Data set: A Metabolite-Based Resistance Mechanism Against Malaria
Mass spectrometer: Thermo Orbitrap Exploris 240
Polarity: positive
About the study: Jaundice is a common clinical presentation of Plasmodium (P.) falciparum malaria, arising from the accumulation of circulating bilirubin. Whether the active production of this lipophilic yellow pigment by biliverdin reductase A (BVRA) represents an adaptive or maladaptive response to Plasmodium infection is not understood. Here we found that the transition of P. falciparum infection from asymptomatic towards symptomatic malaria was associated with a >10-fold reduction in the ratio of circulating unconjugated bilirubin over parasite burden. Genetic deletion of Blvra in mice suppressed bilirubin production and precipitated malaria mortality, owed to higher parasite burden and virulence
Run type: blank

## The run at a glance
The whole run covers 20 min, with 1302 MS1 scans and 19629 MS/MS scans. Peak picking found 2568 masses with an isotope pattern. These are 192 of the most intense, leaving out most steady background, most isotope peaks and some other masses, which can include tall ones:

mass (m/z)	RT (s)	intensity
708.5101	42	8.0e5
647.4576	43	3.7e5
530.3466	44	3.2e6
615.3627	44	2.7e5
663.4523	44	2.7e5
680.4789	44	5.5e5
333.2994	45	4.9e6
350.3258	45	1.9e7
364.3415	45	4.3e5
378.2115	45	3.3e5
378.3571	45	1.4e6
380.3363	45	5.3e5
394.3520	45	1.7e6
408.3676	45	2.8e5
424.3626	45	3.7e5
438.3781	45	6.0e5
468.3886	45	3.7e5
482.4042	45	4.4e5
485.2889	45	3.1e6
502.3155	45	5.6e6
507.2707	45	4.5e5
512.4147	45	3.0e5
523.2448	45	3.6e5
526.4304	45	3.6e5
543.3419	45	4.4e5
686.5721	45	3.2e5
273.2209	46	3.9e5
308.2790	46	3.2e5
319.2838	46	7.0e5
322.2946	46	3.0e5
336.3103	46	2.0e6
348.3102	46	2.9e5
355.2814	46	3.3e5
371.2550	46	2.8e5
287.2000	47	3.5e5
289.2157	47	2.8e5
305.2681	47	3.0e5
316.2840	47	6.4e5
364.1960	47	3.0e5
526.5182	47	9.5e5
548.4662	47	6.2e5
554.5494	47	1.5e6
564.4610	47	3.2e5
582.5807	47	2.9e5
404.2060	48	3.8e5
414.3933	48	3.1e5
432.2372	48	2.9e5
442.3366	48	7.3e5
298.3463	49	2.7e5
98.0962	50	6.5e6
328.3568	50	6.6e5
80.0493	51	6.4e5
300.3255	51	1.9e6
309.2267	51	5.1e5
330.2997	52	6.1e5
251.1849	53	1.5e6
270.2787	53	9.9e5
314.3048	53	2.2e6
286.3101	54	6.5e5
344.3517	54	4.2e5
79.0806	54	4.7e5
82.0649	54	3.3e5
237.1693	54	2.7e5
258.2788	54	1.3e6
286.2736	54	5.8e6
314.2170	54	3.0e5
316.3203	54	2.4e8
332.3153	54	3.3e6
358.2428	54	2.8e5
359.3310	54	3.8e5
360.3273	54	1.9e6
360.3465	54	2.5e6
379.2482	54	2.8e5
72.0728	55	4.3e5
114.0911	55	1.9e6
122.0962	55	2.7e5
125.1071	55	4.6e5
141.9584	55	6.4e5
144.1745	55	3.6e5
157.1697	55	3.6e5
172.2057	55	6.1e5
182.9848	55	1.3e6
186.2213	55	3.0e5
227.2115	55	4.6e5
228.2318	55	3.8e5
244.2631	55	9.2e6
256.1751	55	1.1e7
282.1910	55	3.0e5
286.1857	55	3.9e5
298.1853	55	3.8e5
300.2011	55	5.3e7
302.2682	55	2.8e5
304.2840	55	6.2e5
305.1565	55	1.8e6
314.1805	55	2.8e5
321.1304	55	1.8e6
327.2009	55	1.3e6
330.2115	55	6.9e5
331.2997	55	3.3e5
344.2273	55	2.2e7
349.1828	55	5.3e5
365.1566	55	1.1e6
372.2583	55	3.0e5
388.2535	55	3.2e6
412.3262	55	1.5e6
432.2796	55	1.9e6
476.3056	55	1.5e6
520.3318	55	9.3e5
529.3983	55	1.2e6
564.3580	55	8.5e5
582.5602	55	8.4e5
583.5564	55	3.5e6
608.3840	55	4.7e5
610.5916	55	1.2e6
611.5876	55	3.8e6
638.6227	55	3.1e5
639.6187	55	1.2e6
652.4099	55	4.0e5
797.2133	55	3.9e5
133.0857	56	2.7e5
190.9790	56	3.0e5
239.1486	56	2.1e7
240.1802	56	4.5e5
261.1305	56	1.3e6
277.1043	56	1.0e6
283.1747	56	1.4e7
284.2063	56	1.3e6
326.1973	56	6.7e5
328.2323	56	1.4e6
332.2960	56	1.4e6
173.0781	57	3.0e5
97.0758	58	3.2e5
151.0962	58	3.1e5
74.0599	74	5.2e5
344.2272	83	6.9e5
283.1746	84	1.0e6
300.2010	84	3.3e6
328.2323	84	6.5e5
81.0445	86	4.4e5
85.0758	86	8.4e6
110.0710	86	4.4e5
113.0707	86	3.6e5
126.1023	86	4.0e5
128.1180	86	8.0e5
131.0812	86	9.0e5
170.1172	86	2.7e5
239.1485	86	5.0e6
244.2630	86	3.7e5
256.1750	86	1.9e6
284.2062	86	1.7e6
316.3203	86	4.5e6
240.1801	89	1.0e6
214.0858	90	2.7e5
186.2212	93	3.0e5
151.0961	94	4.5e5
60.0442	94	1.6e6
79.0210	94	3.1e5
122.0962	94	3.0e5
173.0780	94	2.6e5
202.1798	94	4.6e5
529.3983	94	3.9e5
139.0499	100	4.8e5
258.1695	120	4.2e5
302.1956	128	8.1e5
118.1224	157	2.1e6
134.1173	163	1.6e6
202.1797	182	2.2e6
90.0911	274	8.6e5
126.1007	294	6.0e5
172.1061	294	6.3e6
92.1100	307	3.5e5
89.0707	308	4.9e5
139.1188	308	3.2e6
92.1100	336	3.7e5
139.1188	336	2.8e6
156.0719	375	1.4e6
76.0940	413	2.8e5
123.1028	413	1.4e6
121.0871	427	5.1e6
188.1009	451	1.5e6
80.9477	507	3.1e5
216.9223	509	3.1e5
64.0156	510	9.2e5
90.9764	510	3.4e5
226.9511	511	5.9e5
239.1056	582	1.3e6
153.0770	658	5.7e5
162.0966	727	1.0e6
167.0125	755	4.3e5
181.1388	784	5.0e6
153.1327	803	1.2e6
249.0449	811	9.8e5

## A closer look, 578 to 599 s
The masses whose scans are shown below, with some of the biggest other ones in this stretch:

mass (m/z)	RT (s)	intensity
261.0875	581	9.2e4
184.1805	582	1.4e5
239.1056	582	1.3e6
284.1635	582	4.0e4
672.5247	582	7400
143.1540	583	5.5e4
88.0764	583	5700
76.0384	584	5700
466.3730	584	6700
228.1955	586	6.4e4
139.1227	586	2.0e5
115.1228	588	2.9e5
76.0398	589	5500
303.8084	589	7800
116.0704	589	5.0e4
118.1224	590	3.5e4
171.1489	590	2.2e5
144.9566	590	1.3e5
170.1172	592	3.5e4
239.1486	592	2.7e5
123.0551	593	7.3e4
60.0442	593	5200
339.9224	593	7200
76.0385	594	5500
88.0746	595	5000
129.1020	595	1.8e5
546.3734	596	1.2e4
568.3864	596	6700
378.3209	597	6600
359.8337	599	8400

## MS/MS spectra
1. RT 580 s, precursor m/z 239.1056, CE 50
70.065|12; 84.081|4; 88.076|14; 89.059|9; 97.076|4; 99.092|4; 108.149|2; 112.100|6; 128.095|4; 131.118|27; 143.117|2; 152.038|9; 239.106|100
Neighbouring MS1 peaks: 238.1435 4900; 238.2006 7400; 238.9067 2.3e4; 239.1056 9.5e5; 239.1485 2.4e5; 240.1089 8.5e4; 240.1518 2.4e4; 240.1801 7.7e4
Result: Tentative: 4-(2-Hydroxyethyl)-1-piperazineethanesulfonic acid (C8H18N2O4S, [M+H]+), O=S(=O)([O-])CCN1CC[NH+](CCO)CC1, or a close isomer.
Peak assignments:
70.065 C4H8N+ (loss of C4H11NO4S)
84.081 C5H10N+ (loss of C3H9NO4S)
88.076 C4H10NO+ (loss of C4H9NO3S)
97.076 C5H9N2+
99.092 C5H11N2+ (loss of C3H8O4S)
131.118 C6H15N2O+ (loss of C2H4O3S)
143.117 C7H15N2O+ (loss of CH4O3S)
152.038 C4H10NO3S+ (loss of C4H9NO)
239.106 precursor

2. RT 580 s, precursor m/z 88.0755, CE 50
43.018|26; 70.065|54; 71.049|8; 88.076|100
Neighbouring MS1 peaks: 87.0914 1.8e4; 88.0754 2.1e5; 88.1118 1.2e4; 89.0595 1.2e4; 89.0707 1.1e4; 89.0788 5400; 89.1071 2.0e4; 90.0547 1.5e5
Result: Comes out with scan 1, which has this ion among its fragments, so it may be a piece formed before the scan. Without that clue: Ion formula C4H10NO+; adduct and structure open. Possibly formed in the source. (p = 1.00).
Peak assignments:
43.018 C2H3O+ (loss of C2H7N)
70.065 C4H8N+ (loss of H2O)
71.049 C4H7O+ (loss of NH3)
88.076 precursor

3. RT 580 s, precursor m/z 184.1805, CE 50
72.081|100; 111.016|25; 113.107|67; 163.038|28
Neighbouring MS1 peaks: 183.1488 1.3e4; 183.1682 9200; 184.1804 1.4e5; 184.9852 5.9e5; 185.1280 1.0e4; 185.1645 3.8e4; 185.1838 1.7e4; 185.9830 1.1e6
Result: Ion formula C10H22N3+; adduct and structure open. (p = 0.96).
Peak assignments:
72.081 C4H10N+ (loss of C6H12N2)
113.107 C6H13N2+ (loss of C4H9N)

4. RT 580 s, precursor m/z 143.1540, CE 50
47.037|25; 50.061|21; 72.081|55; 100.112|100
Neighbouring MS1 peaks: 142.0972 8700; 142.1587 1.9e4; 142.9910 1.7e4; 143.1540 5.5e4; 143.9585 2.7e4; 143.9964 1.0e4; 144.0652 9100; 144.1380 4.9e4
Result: Ion formula C8H19N2+; adduct and structure open. (p = 0.99).
Peak assignments:
72.081 C4H10N+ (loss of C4H9N)
100.112 C6H14N+ (loss of C2H5N)

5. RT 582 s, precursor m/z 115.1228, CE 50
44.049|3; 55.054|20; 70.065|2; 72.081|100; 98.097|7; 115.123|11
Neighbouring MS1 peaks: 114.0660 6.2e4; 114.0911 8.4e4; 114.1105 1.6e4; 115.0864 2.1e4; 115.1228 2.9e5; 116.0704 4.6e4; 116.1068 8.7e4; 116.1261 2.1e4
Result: Likely formula C6H14N2 ([M+H]+, ion C6H15N2+). (p = 0.74).
Chance of each structure for C6H14N2 [M+H]+:
2,4,5-trimethylimidazolidine, CC1NC(C)C(C)N1, p=5%
2-methyl-1,3-diazepane, CC1NCCCCN1, p=4%
N'-ethenylbutane-1,4-diamine, C=CNCCCCN, p=4%
2-(aziridin-1-yl)-2-methylpropan-1-amine, CC(C)(CN)N1CC1, p=3%
none of these, p=84%
Peak assignments:
55.054 C4H7+ (loss of C2H8N2)
72.081 C4H10N+ (loss of C2H5N)
98.097 C6H12N+ (loss of NH3)
115.123 precursor

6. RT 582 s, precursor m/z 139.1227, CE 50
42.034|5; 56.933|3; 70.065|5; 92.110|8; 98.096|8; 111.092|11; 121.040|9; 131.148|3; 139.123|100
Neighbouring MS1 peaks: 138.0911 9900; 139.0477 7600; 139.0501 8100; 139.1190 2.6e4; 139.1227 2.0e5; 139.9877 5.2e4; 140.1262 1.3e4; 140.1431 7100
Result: Ion formula C8H15N2+; adduct and structure open. (p = 0.99).
Peak assignments:
42.034 C2H4N+ (loss of C6H11N)
70.065 C4H8N+ (loss of C4H7N)
98.096 C6H12N+ (loss of C2H3N)
111.092 C6H11N2+ (loss of C2H4)
139.123 precursor

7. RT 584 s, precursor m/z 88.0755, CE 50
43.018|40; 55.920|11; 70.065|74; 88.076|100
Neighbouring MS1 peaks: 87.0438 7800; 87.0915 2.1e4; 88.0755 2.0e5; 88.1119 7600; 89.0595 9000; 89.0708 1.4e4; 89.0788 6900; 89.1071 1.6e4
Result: Appears at about the same time as scan 1, which has this ion among its fragments, so it may be a piece formed before the scan. Going by this scan only: Likely formula C4H9NO ([M+H]+, ion C4H10NO+). (p = 0.76).
Peak assignments:
43.018 C2H3O+ (loss of C2H7N)
70.065 C4H8N+ (loss of H2O)
88.076 precursor

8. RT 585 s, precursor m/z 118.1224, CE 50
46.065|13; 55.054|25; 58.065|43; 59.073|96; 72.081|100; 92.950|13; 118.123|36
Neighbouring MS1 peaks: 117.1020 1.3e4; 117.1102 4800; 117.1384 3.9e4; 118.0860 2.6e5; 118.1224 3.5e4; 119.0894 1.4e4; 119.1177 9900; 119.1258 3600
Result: Ion formula C6H16NO+; adduct and structure open. (p = 1.00).
Chance of each structure for C6H16NO [M]+:
2-methylcholine, CC(O)C[N+](C)(C)C, p=10%
none of these, p=90%
Peak assignments:
46.065 C2H8N+ (loss of C4H8O)
55.054 C4H7+
58.065 C3H8N+ (loss of C3H8O)
72.081 C4H10N+ (loss of C2H6O)
118.123 precursor

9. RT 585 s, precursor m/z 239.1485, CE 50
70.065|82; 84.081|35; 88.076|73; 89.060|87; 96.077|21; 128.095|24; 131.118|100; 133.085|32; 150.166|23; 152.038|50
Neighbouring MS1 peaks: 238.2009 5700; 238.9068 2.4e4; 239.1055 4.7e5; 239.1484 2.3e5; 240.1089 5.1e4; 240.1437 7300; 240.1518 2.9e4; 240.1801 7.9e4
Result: Not annotated. The spectrum may be mixed.

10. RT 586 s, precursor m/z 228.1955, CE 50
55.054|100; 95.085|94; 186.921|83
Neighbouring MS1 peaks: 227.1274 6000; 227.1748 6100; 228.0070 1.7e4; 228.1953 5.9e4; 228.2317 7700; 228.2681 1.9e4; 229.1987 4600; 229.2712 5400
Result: Ion formula C13H26NO2+; adduct and structure open. (p = 0.98).
Peak assignments:
55.054 C4H7+ (loss of C9H19NO2)
95.085 C7H11+ (loss of C6H15NO2)

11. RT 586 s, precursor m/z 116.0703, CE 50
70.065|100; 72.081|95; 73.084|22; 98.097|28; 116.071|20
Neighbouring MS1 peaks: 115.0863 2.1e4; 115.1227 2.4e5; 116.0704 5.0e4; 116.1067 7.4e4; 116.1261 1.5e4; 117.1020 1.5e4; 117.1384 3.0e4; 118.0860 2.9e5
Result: Tentatively Proline, O=C(O)C1CCCN1 (C5H9NO2, [M+H]+). (p = 0.52) The spectrum may be mixed.
Chance of each structure for C5H9NO2 [M+H]+:
Proline, O=C(O)C1CCCN1, p=52%
Allylglycine, C=CCC(N)C(=O)O, p=3%
none of these, p=45%
Peak assignments:
70.065 C4H8N+ (loss of CH2O2)
72.081 C4H10N+ (loss of CO2)
116.071 precursor

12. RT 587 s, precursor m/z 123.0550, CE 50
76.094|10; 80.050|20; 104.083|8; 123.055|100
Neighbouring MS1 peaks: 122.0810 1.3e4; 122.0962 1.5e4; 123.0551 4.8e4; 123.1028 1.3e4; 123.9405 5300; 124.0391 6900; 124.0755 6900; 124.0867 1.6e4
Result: Likely formula C6H6N2O ([M+H]+, ion C6H7N2O+). (p = 0.73).
Chance of each structure for C6H6N2O [M+H]+:
Nicotinamide, NC(=O)c1cccnc1, p=32%
Isonicotinamide, NC(=O)c1ccncc1, p=10%
4H-pyrrolo[1,2-e][1,2,5]oxadiazine, C1=NOc2cccn2C1, p=5%
none of these, p=53%
Peak assignments:
80.050 C5H6N+ (loss of HNCO)
123.055 precursor

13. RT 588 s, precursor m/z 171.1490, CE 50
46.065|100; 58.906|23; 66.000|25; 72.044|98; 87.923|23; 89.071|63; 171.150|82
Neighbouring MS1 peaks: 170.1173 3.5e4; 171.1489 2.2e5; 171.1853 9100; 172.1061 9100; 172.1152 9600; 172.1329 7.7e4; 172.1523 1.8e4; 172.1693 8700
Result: [M+H]+ of C9H18N2O, probably 3-Cyclohexyl-1,1-dimethylurea, CN(C)C(=O)NC1CCCCC1. (p = 0.88).
Chance of each structure for C9H18N2O [M+H]+:
3-Cyclohexyl-1,1-dimethylurea, CN(C)C(=O)NC1CCCCC1, p=88%
none of these, p=12%
Peak assignments:
46.065 C2H8N+ (loss of C7H11NO)
72.044 C3H6NO+ (loss of C6H13N)
89.071 C3H9N2O+ (loss of C6H10)
171.150 precursor

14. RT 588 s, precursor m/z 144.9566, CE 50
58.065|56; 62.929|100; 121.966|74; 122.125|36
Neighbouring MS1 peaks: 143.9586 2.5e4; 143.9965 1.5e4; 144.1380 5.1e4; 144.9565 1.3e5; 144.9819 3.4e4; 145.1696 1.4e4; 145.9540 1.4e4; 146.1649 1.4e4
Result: Likely inorganic or metal-containing ion. A better scan would help confirm this. (p = 0.78)

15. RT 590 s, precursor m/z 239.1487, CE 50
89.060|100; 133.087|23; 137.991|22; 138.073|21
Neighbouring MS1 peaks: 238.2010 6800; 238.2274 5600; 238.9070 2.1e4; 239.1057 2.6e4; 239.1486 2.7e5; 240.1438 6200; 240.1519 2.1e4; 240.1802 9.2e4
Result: [M+H]+ of C10H22O6; probably pentaethylene glycol, OCCOCCOCCOCCOCCO or a near isomer. (p = 0.71).
Chance of each structure for C10H22O6 [M+H]+:
pentaethylene glycol, OCCOCCOCCOCCOCCO, p=38%
none of these, p=62%
Peak assignments:
89.060 C4H9O2+ (loss of C6H14O4)
133.087 C6H13O3+ (loss of C4H10O3)

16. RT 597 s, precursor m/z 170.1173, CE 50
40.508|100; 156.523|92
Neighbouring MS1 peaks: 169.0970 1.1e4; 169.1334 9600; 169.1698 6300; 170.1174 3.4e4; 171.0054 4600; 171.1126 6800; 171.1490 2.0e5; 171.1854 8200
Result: Ion formula C9H16NO2+; adduct and structure open. A better scan would help confirm this. Much of the strong signal is not assigned to this ion.

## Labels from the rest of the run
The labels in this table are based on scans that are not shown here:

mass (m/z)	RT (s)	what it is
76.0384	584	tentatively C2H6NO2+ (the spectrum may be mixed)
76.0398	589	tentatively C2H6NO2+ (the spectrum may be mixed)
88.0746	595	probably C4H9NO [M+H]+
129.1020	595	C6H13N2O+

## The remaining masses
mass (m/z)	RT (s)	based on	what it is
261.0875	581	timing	probably [M+Na]+ of the molecule that gives 239.1056 (C8H18N2O4S), usually a lab contaminant
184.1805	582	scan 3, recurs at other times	C10H22N3+ (perhaps background, or a peak's tail)
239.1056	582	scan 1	tentatively 4-(2-Hydroxyethyl)-1-piperazineethanesulfonic acid or an isomer, C8H18N2O4S [M+H]+, usually a lab contaminant
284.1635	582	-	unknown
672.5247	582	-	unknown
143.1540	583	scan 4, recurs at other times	C8H19N2+ (perhaps background, or a peak's tail)
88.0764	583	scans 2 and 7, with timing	C4H10NO+, probably an in-source fragment of the molecule that gives 239.1056 (C8H18N2O4S), usually a lab contaminant
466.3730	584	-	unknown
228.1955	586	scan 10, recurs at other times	C13H26NO2+ (perhaps background, or a peak's tail)
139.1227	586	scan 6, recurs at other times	C8H15N2+ (perhaps background, or a peak's tail)
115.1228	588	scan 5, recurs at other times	probably C6H14N2 [M+H]+ (perhaps background, or a peak's tail)
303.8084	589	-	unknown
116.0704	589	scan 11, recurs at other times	tentatively Proline, C5H9NO2 [M+H]+ (the spectrum may be mixed) (perhaps background, or a peak's tail)
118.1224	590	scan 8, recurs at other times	C6H16NO+ (perhaps background, or a peak's tail)
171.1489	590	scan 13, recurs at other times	likely 3-Cyclohexyl-1,1-dimethylurea, C9H18N2O [M+H]+ (perhaps background, or a peak's tail)
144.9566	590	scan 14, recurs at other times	probably an inorganic or metal-containing ion (perhaps background, or a peak's tail)
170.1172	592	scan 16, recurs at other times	probably C9H16NO2+ (the spectrum may be mixed) (perhaps background, or a peak's tail)
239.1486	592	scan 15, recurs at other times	likely pentaethylene glycol or an isomer, C10H22O6 [M+H]+, usually a lab contaminant (perhaps background, or a peak's tail)
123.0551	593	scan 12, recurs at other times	probably C6H6N2O [M+H]+ (perhaps background, or a peak's tail)
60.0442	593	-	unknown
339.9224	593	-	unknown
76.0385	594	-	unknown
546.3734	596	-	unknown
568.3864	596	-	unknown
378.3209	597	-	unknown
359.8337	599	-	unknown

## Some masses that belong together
- At 582 s, 3 masses probably come from one molecule, tentatively 4-(2-Hydroxyethyl)-1-piperazineethanesulfonic acid or an isomer (C8H18N2O4S), usually a lab contaminant: 239.1056 [M+H]+, 261.0875 [M+Na]+ and 88.0764 fragment.